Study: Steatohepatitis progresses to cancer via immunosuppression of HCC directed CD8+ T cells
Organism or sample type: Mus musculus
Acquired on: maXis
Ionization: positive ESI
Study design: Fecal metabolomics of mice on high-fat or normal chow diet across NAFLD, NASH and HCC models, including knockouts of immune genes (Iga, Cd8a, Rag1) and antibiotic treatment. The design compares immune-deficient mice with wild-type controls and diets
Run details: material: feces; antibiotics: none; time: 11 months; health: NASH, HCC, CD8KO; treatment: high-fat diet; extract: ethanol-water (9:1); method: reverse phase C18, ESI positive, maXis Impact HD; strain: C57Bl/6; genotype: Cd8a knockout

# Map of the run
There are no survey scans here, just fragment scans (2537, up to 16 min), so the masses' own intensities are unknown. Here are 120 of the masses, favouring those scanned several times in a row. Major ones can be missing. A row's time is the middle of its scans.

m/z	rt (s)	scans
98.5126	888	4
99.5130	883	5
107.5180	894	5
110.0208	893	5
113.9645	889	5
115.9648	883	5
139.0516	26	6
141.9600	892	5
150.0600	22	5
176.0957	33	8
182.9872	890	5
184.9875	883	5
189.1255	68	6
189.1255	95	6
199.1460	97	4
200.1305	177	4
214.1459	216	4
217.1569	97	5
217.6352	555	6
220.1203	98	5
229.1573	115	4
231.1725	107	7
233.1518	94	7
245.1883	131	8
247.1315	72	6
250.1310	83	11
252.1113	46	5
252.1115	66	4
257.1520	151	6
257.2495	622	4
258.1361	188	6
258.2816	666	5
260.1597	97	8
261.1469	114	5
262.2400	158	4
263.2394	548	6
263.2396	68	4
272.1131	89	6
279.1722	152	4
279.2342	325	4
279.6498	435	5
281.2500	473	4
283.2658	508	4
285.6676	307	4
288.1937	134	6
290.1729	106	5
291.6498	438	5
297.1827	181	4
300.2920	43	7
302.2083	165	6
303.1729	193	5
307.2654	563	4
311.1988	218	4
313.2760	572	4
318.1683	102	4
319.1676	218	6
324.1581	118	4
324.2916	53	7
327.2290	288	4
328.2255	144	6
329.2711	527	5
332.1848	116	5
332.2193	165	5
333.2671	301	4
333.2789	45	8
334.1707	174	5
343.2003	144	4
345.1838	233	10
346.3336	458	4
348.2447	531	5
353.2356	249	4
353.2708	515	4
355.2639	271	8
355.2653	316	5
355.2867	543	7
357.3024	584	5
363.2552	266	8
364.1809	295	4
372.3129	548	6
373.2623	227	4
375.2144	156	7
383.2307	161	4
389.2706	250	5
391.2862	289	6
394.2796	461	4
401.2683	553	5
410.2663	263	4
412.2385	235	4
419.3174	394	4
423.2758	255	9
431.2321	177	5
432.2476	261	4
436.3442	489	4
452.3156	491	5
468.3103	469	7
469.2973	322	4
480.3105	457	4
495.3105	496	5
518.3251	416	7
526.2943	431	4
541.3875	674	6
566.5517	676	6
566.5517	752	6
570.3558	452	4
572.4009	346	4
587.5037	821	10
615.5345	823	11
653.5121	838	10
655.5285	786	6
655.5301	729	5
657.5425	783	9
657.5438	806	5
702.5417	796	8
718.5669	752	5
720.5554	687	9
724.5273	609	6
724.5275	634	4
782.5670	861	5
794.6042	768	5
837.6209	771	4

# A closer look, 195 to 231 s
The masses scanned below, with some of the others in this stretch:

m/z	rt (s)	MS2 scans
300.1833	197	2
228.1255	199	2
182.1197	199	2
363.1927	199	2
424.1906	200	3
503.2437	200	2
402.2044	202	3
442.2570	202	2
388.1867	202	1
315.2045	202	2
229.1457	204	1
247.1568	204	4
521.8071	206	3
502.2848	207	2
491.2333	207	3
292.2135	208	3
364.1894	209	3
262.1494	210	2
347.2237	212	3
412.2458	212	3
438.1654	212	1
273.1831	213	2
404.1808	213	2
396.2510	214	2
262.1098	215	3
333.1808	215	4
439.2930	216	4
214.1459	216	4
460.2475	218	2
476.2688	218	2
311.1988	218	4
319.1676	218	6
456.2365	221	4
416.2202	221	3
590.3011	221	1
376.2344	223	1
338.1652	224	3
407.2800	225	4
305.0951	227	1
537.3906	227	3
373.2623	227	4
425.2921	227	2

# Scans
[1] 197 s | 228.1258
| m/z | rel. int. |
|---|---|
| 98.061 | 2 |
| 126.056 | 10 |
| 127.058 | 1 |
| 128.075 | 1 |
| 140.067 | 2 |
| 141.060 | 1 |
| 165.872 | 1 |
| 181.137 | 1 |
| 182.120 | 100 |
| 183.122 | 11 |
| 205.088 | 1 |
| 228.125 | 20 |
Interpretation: Ion C11H18NO4+, likely [M+H]+ of C11H17NO4; structure open. Estimated probability 0.96. Class: Carboxylic acids and derivatives.
Possible structures for C11H17NO4 [M+H]+ (probability): 2-(2,6-dioxopiperidin-1-yl)-4-methylpentanoic acid, CC(C)CC(C(=O)O)N1C(=O)CCCC1=O: 14%; 2-(2,6-dioxopiperidin-1-yl)-3-methylpentanoic acid, CCC(C)C(C(=O)O)N1C(=O)CCCC1=O: 14%; 2-(2,6-dioxopiperidin-1-yl)hexanoic acid, CCCCC(C(=O)O)N1C(=O)CCCC1=O: 8%; not listed: 64%
Peaks: 126.056 C6H8NO2+; 182.120 C10H16NO2+ (loss of CH2O2); 228.125 C11H18NO4+ (precursor)

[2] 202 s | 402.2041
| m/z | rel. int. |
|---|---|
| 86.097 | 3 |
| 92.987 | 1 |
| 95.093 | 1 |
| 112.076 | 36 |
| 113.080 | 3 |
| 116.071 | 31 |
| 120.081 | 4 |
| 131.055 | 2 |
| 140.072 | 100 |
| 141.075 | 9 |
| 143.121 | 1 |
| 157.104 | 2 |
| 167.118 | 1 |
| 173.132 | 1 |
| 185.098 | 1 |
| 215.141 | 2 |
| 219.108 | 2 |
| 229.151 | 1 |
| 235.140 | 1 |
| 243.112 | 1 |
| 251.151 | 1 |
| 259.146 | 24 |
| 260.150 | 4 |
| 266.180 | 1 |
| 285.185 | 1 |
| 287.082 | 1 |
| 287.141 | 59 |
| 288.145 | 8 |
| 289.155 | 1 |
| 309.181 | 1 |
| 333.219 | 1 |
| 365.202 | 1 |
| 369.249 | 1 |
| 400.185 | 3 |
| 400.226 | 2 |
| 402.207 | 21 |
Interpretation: Ion C21H28N3O5+, likely [M+H]+ of C21H27N3O5; structure open. Estimated probability 0.98. Class: Polypeptides.
Possible structures for C21H27N3O5 [M+H]+ (probability): CC(=O)N1CCCC1C(=O)NC(Cc1ccccc1)C(=O)N1CCCC1C(=O)O (in silico): 23%; not listed: 77%
Peaks: 112.076 C6H10NO+; 116.071 C5H10NO2+; 120.081 C8H10N+; 140.072 C7H10NO2+; 259.146 C15H19N2O2+; 287.141 C16H19N2O3+; 402.207 C21H28N3O5+ (precursor)

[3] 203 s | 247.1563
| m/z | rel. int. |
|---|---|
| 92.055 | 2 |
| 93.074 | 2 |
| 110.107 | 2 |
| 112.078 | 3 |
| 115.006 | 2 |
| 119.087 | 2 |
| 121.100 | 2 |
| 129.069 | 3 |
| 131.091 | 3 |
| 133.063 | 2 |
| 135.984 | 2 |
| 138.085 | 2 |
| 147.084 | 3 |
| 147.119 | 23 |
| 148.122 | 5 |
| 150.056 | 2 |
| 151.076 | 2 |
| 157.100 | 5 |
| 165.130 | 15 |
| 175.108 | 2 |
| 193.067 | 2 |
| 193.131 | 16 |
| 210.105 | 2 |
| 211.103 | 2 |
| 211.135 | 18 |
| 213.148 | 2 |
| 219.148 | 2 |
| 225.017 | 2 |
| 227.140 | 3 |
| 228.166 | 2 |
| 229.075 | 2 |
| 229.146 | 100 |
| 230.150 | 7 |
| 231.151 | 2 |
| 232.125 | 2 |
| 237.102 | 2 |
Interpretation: The ion is C12H23O5+. Another ion of the same compound would help confirm this. Estimated probability 0.90.
Peaks: 211.135 C12H19O3+ (loss of 2 H2O); 229.146 C12H21O4+ (loss of H2O)

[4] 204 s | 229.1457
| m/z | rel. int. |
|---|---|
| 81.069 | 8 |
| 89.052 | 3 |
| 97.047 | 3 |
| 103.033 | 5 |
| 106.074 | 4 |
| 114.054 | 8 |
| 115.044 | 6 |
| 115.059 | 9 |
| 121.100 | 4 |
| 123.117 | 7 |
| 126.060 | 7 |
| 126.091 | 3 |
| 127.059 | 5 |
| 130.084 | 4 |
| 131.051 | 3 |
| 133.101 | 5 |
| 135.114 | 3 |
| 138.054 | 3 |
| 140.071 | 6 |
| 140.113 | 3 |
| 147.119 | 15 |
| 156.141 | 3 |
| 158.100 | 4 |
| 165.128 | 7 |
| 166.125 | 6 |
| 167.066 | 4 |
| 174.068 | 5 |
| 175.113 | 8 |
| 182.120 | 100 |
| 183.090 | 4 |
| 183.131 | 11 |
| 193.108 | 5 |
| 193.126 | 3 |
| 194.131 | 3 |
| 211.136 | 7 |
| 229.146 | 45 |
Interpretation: Best ion formula, uncertain: C12H21O4+. This scan alone may not settle the call. Much of the strong signal is not assigned to this ion.

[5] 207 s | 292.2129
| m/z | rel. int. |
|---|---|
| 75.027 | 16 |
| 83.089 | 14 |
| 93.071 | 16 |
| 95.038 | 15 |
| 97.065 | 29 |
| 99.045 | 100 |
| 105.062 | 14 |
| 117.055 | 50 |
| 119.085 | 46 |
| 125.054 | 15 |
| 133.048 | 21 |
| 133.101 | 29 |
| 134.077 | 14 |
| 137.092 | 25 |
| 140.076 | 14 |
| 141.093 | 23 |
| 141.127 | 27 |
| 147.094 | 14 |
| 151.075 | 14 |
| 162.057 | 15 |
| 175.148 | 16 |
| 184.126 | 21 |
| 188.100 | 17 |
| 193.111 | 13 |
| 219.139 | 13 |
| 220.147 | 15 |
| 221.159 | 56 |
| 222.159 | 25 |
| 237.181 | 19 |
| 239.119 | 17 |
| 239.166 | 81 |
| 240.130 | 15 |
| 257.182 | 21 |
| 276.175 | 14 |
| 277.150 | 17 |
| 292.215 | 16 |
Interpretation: A weak lead: FA 14:1;O3, C14H26O5, [M+NH4]+. This scan alone may not settle the call. Estimated probability 0.76.
Peaks: 93.071 C7H9+; 97.065 C6H9O+; 99.045 C5H7O2+; 117.055 C5H9O3+; 119.085 C9H11+; 133.101 C10H13+; 141.093 C8H13O2+; 141.127 C9H17O+; 151.075 C9H11O2+; 175.148 C13H19+; 239.166 C14H23O3+ (loss of 2 H2O + NH3); 292.215 C14H30NO5+ (precursor)

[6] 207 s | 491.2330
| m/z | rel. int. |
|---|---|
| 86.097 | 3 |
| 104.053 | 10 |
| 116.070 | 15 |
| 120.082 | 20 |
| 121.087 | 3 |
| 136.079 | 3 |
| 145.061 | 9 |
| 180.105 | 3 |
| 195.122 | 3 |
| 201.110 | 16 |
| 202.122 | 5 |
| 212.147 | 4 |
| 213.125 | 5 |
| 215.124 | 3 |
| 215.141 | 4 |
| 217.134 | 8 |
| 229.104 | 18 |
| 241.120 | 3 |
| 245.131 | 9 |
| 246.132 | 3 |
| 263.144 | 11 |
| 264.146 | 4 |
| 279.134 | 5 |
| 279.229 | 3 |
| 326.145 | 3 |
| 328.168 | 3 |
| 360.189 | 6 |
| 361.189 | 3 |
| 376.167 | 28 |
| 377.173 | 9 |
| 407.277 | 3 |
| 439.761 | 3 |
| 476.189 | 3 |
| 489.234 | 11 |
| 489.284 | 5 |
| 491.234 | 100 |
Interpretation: Ion C24H35N4O5S+, likely [M+H]+ of C24H34N4O5S; structure open. Estimated probability 0.90.
Possible structures for C24H34N4O5S [M+H]+ (probability): CSCCC(N)C(=O)N1CCCC1C(=O)NC(Cc1ccccc1)C(=O)N1CCCC1C(=O)O (in silico): 22%; not listed: 78%
Peaks: 86.097 C5H12N+; 104.053 C4H10NS+; 120.082 C8H10N+; 136.079 C5H14NOS+; 145.061 C5H9N2O3+; 180.105 C7H18NO2S+; 195.122 C12H19S+; 212.147 C12H22NS+; 213.125 C10H17N2O3+; 215.124 C10H19N2OS+; 215.141 C10H19N2O3+; 217.134 C13H17N2O+; 241.120 C11H17N2O4+; 279.134 C14H19N2O4+; 326.145 C16H24NO4S+; 361.189 C18H25N4O4+; 376.167 C22H22N3O3+; 491.234 C24H35N4O5S+ (precursor)

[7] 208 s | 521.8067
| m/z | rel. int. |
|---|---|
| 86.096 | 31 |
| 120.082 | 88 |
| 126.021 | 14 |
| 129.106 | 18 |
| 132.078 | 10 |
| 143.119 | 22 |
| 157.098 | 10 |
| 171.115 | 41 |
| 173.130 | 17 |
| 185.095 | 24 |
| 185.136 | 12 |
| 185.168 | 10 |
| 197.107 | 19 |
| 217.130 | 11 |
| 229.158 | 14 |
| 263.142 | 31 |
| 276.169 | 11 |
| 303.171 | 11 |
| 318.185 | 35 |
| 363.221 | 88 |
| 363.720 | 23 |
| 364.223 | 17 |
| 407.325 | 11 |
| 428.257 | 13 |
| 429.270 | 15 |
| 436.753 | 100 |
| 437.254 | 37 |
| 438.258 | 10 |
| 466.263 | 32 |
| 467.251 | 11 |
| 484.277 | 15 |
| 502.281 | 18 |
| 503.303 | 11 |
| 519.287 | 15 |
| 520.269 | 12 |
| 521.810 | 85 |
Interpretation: Fragments with one fitting formula: 120.082 C8H10N+, 86.096 C5H12N+. Often a marker: 120.082 (phenylalanine immonium), 86.096 (leucine or isoleucine immonium); isomers are possible.

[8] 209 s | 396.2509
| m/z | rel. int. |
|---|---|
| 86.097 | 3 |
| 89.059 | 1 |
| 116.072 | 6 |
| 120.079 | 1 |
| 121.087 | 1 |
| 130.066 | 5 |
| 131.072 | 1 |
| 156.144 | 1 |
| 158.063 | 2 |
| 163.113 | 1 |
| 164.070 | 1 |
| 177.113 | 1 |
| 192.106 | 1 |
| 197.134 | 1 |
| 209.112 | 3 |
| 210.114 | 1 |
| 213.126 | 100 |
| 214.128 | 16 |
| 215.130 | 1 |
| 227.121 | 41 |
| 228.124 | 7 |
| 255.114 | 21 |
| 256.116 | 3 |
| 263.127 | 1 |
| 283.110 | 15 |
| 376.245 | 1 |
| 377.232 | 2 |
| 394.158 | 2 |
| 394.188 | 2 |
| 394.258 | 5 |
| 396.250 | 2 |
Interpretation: Ion C20H34N3O5+, likely [M+H]+ of C20H33N3O5; structure open. Estimated probability 0.95. Class: Polypeptides.
Possible structures for C20H33N3O5 [M+H]+ (probability): CCCC(=O)NC(C(=O)N1CCCC1C(=O)N1CCCC1C(=O)O)C(C)CC (in silico): 16%; not listed: 84%
Peaks: 116.072 C5H10NO2+; 130.066 C9H8N+; 213.126 C10H17N2O3+; 396.250 C20H34N3O5+ (precursor)

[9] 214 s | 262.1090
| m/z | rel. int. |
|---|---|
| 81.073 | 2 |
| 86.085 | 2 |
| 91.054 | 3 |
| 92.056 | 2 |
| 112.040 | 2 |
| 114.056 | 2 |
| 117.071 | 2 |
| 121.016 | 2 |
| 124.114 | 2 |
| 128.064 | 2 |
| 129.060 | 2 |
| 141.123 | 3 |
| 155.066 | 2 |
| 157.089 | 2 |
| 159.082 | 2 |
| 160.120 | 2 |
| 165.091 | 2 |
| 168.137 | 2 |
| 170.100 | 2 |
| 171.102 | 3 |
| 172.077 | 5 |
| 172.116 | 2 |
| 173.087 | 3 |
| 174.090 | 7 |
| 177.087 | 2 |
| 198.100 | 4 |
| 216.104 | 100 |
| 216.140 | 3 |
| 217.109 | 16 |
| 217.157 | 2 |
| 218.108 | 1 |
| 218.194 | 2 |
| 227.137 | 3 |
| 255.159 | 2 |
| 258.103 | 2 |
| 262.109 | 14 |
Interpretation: Ion C14H16NO4+, likely [M+H]+ of C14H15NO4; structure open. Estimated probability 0.92.
Peaks: 172.077 C11H10NO+ (loss of C3H6O3); 216.104 C13H14NO2+ (loss of CH2O2); 262.109 C14H16NO4+ (precursor)

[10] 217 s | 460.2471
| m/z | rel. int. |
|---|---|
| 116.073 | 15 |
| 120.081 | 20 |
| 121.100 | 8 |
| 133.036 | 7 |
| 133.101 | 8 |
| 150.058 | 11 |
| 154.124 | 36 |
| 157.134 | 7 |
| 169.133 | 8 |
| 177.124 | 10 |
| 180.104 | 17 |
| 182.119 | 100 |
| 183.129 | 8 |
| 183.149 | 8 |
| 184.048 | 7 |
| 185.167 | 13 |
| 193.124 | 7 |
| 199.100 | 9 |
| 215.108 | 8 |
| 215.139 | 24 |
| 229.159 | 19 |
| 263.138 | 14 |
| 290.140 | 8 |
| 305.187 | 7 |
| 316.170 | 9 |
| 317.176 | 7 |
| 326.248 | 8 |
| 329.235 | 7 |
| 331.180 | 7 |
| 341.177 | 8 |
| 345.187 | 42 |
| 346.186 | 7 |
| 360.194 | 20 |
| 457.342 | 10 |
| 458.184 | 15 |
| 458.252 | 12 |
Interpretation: Best ion formula, uncertain: C24H34N3O6+. Another ion of the same compound would help confirm this. Estimated probability 0.59.
Peaks: 120.081 C8H10N+; 133.101 C10H13+; 154.124 C9H16NO+; 157.134 C8H17N2O+; 169.133 C9H17N2O+; 177.124 C7H17N2O3+; 180.104 C10H14NO2+; 182.119 C10H16NO2+; 183.149 C10H19N2O+; 193.124 C12H17O2+; 215.108 C14H15O2+; 215.139 C10H19N2O3+; 229.159 C16H21O+; 263.138 C14H19N2O3+; 290.140 C16H20NO4+; 305.187 C17H25N2O3+; 316.170 C22H22NO+; 317.176 C19H25O4+; 331.180 C22H23N2O+; 341.177 C21H25O4+; 360.194 C19H26N3O4+

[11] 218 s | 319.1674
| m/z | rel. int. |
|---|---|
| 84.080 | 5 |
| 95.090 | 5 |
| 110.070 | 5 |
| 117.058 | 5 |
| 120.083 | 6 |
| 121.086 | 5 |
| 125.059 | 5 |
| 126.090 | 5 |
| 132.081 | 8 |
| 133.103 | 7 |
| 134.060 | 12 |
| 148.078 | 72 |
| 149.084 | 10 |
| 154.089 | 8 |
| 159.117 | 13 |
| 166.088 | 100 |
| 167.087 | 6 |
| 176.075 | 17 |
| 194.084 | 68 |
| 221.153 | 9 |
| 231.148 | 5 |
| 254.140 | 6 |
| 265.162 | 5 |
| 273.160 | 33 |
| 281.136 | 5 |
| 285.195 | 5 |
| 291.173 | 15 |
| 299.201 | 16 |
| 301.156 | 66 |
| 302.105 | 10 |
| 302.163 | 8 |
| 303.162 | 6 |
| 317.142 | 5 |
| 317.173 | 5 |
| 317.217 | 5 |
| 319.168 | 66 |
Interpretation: Ion C17H23N2O4+, likely [M+H]+ of C17H22N2O4; structure open. Estimated probability 0.91.
Peaks: 84.080 C5H10N+; 121.086 C5H13O3+; 125.059 C7H9O2+; 132.081 C9H10N+; 133.103 C10H13+; 134.060 C8H8NO+; 159.117 C12H15+; 166.088 C9H12NO2+; 167.087 C13H11+; 221.153 C14H21O2+ (loss of C3H2N2O2); 254.140 C13H20NO4+ (loss of C4H3N); 273.160 C16H21N2O2+ (loss of CH2O2); 291.173 C16H23N2O3+ (loss of CO); 301.156 C17H21N2O3+ (loss of H2O); 319.168 C17H23N2O4+ (precursor)

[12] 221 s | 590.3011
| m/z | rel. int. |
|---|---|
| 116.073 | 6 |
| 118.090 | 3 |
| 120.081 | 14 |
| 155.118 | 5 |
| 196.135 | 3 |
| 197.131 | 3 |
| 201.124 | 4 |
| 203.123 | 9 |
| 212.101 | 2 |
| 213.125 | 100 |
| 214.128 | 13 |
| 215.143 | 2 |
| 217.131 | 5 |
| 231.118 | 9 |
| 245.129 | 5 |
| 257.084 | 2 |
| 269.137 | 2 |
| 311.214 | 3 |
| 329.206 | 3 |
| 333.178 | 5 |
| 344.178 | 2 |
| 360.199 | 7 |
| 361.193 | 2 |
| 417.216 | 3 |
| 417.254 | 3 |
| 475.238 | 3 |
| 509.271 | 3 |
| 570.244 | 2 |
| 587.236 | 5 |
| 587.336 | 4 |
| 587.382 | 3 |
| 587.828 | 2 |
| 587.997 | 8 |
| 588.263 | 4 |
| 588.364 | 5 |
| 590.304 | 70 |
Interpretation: Ion C29H44N5O6S+, likely [M+H]+ of C29H43N5O6S; structure open. Estimated probability 0.93. Class: Polypeptides.
Possible structures for C29H43N5O6S [M+H]+ (probability): CSCCC(NC(=O)C(N)C(C)C)C(=O)NC(Cc1ccccc1)C(=O)N1CCCC1C(=O)N1CCCC1C(=O)O (in silico): 20%; not listed: 80%
Peaks: 120.081 C8H10N+; 155.118 C8H15N2O+; 201.124 C9H17N2O3+; 203.123 C9H19N2OS+; 213.125 C10H17N2O3+; 217.131 C8H17N4O3+; 245.129 C14H17N2O2+; 590.304 C29H44N5O6S+ (precursor)

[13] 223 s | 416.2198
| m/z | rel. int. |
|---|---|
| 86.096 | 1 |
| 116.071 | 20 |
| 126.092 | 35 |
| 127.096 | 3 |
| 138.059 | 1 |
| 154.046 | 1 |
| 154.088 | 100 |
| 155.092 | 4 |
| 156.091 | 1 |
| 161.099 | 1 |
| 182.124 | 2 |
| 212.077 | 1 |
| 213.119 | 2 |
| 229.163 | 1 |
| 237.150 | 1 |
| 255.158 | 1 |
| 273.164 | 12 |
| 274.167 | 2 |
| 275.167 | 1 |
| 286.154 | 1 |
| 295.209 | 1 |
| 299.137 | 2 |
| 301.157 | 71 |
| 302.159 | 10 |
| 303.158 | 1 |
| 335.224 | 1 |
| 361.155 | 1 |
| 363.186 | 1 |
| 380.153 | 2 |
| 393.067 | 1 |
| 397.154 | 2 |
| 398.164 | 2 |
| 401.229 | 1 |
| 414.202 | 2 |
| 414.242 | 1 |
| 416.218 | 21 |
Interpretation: Ion C22H30N3O5+, likely [M+H]+ of C22H29N3O5; structure open. Estimated probability 0.96.
Peaks: 116.071 C5H10NO2+; 126.092 C7H12NO+; 154.088 C8H12NO2+; 273.164 C21H21+; 301.157 C17H21N2O3+; 416.218 C22H30N3O5+ (precursor)

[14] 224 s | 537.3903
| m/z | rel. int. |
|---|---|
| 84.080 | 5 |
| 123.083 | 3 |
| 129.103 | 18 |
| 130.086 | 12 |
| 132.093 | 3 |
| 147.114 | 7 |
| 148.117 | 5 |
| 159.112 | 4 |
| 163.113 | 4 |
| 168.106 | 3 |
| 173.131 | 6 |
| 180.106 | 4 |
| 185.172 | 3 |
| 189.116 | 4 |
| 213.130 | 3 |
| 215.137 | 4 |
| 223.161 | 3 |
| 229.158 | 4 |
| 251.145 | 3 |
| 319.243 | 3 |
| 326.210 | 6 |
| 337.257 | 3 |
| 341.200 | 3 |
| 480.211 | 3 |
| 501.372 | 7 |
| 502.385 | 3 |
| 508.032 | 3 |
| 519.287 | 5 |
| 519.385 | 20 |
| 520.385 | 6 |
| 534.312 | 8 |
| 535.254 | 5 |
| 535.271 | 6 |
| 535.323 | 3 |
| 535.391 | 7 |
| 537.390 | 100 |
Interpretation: The ion is C30H53N2O6+. Estimated probability 0.98. Class: Steroids and steroid derivatives.
Peaks: 129.103 C6H13N2O+; 130.086 C6H12NO2+; 147.114 C6H15N2O2+; 159.112 C7H15N2O2+; 163.113 C11H15O+; 213.130 C15H17O+; 229.158 C16H21O+; 251.145 C18H19O+; 341.200 C18H29O6+; 501.372 C30H49N2O4+ (loss of 2 H2O); 519.385 C30H51N2O5+ (loss of H2O); 537.390 C30H53N2O6+ (precursor)

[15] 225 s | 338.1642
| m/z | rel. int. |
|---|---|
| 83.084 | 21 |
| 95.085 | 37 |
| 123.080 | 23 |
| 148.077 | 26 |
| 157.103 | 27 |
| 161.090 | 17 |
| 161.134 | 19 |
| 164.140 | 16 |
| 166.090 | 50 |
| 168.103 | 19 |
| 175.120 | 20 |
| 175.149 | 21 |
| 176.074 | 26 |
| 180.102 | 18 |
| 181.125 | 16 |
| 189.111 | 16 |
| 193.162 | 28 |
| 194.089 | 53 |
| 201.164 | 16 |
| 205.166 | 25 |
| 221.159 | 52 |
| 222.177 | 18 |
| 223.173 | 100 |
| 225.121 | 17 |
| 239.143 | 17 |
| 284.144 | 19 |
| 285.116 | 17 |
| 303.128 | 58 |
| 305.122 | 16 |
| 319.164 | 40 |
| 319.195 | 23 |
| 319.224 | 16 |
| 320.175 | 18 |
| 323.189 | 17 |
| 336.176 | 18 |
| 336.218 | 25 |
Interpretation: Losses from the precursor: H2O + NH3 to 303.128. Fragments with one fitting formula: 161.134 C12H17+.

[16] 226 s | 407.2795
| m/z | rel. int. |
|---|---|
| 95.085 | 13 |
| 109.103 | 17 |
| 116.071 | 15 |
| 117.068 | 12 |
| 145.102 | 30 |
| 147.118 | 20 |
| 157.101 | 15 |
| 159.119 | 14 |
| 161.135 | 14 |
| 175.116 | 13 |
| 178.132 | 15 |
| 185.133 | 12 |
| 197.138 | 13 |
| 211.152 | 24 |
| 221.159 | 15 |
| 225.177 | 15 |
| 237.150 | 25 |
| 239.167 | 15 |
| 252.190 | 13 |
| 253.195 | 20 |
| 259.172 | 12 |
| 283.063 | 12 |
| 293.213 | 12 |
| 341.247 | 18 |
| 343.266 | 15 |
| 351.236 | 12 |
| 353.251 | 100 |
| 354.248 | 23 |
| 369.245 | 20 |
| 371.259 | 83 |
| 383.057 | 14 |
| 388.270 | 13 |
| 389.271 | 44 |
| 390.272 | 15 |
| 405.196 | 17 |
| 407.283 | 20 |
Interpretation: The ion is C24H39O5+. Estimated probability 0.99. Class: Steroids and steroid derivatives.
Peaks: 95.085 C7H11+; 109.103 C8H13+; 145.102 C11H13+; 147.118 C11H15+; 157.101 C12H13+; 185.133 C14H17+; 237.150 C14H21O3+; 239.167 C14H23O3+; 259.172 C17H23O2+; 293.213 C18H29O3+; 341.247 C23H33O2+; 343.266 C23H35O2+ (loss of CH2O2 + H2O); 353.251 C24H33O2+ (loss of 3 H2O); 371.259 C24H35O3+ (loss of 2 H2O); 389.271 C24H37O4+ (loss of H2O); 407.283 C24H39O5+ (precursor)

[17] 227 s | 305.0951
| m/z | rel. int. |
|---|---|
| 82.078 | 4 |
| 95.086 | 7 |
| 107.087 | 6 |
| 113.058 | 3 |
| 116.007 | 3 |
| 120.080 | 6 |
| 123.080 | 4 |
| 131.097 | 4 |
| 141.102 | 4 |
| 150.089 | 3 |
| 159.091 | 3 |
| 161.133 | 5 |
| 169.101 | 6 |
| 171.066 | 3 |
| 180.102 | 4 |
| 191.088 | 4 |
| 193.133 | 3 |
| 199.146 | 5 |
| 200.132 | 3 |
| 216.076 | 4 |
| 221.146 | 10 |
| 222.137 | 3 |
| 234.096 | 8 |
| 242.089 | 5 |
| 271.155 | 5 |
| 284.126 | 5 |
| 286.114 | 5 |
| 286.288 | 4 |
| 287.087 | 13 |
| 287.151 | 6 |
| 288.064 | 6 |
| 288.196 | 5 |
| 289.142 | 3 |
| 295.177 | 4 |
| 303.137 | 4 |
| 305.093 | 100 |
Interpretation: Fragments with one fitting formula: 161.133 C12H17+, 107.087 C8H11+, 95.086 C7H11+.

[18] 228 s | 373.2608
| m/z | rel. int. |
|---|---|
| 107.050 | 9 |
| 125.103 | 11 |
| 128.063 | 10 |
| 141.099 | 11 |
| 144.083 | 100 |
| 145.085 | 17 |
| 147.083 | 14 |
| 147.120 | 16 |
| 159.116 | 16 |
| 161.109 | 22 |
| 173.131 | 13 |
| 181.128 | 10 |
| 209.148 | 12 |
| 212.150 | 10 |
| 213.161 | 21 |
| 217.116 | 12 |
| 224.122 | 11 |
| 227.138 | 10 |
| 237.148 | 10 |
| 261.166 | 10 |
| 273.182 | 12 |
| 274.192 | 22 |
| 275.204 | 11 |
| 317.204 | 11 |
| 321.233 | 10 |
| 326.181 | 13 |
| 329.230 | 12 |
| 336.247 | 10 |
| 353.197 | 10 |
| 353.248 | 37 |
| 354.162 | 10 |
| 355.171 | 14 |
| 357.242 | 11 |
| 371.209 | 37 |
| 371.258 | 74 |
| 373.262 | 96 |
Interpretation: The ion is C21H33N4O2+. This scan alone may not settle the call.

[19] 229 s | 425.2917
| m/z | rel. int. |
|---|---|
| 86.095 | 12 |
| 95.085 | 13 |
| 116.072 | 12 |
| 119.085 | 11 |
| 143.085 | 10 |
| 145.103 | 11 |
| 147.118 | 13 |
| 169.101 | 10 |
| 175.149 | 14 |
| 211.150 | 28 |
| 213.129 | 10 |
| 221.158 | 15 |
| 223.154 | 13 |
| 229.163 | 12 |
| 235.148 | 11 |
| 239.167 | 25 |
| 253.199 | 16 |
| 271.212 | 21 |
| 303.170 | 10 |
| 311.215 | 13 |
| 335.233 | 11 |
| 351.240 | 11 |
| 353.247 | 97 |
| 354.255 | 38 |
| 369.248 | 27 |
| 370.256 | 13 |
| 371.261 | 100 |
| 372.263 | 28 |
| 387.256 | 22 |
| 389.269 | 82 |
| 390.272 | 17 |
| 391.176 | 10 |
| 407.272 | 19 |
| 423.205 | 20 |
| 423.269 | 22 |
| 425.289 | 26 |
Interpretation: Losses from the precursor: 2 H2O to 389.269, 3 H2O to 371.261. Fragments with one fitting formula: 147.118 C11H15+, 145.103 C11H13+, 116.072 C5H10NO2+.

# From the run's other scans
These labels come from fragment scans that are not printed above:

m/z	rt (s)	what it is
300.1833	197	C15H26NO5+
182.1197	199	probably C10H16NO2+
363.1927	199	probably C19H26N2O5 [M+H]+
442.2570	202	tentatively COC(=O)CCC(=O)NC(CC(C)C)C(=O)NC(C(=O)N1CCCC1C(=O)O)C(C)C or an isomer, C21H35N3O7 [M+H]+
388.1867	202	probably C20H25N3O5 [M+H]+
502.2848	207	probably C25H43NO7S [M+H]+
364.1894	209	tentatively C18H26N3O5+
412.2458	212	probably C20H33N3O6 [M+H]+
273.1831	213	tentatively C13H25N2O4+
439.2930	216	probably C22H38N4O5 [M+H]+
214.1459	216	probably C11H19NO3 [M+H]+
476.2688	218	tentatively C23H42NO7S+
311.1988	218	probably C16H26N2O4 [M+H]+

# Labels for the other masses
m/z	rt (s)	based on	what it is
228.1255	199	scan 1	probably C11H17NO4 [M+H]+
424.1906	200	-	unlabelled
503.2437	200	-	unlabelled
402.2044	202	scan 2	probably C21H27N3O5 [M+H]+
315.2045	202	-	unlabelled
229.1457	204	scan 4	tentatively C12H21O4+ (the spectrum may be mixed)
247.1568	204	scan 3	probably C12H23O5+
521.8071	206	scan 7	unlabelled
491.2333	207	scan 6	probably C24H34N4O5S [M+H]+
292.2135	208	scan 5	tentatively FA 14:1;O3, C14H26O5 [M+NH4]+
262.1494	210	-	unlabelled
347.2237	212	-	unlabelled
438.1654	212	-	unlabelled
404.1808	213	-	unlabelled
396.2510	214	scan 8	probably C20H33N3O5 [M+H]+
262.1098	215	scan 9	probably C14H15NO4 [M+H]+
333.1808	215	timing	probably [M+Na]+ of the molecule that gives 311.1988 (C16H26N2O4)
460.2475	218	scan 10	tentatively C24H34N3O6+
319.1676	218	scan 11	probably C17H22N2O4 [M+H]+
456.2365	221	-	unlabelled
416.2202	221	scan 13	probably C22H29N3O5 [M+H]+
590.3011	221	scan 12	probably C29H43N5O6S [M+H]+
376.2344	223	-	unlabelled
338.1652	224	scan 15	unlabelled
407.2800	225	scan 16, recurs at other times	C24H39O5+ (perhaps background, or a peak's tail)
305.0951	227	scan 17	unlabelled
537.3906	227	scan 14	C30H53N2O6+
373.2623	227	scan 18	probably C21H33N4O2+
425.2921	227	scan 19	unlabelled

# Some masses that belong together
- At 218 s, 2 masses probably come from one molecule, C16H26N2O4: 311.1988 [M+H]+ and 333.1808 [M+Na]+.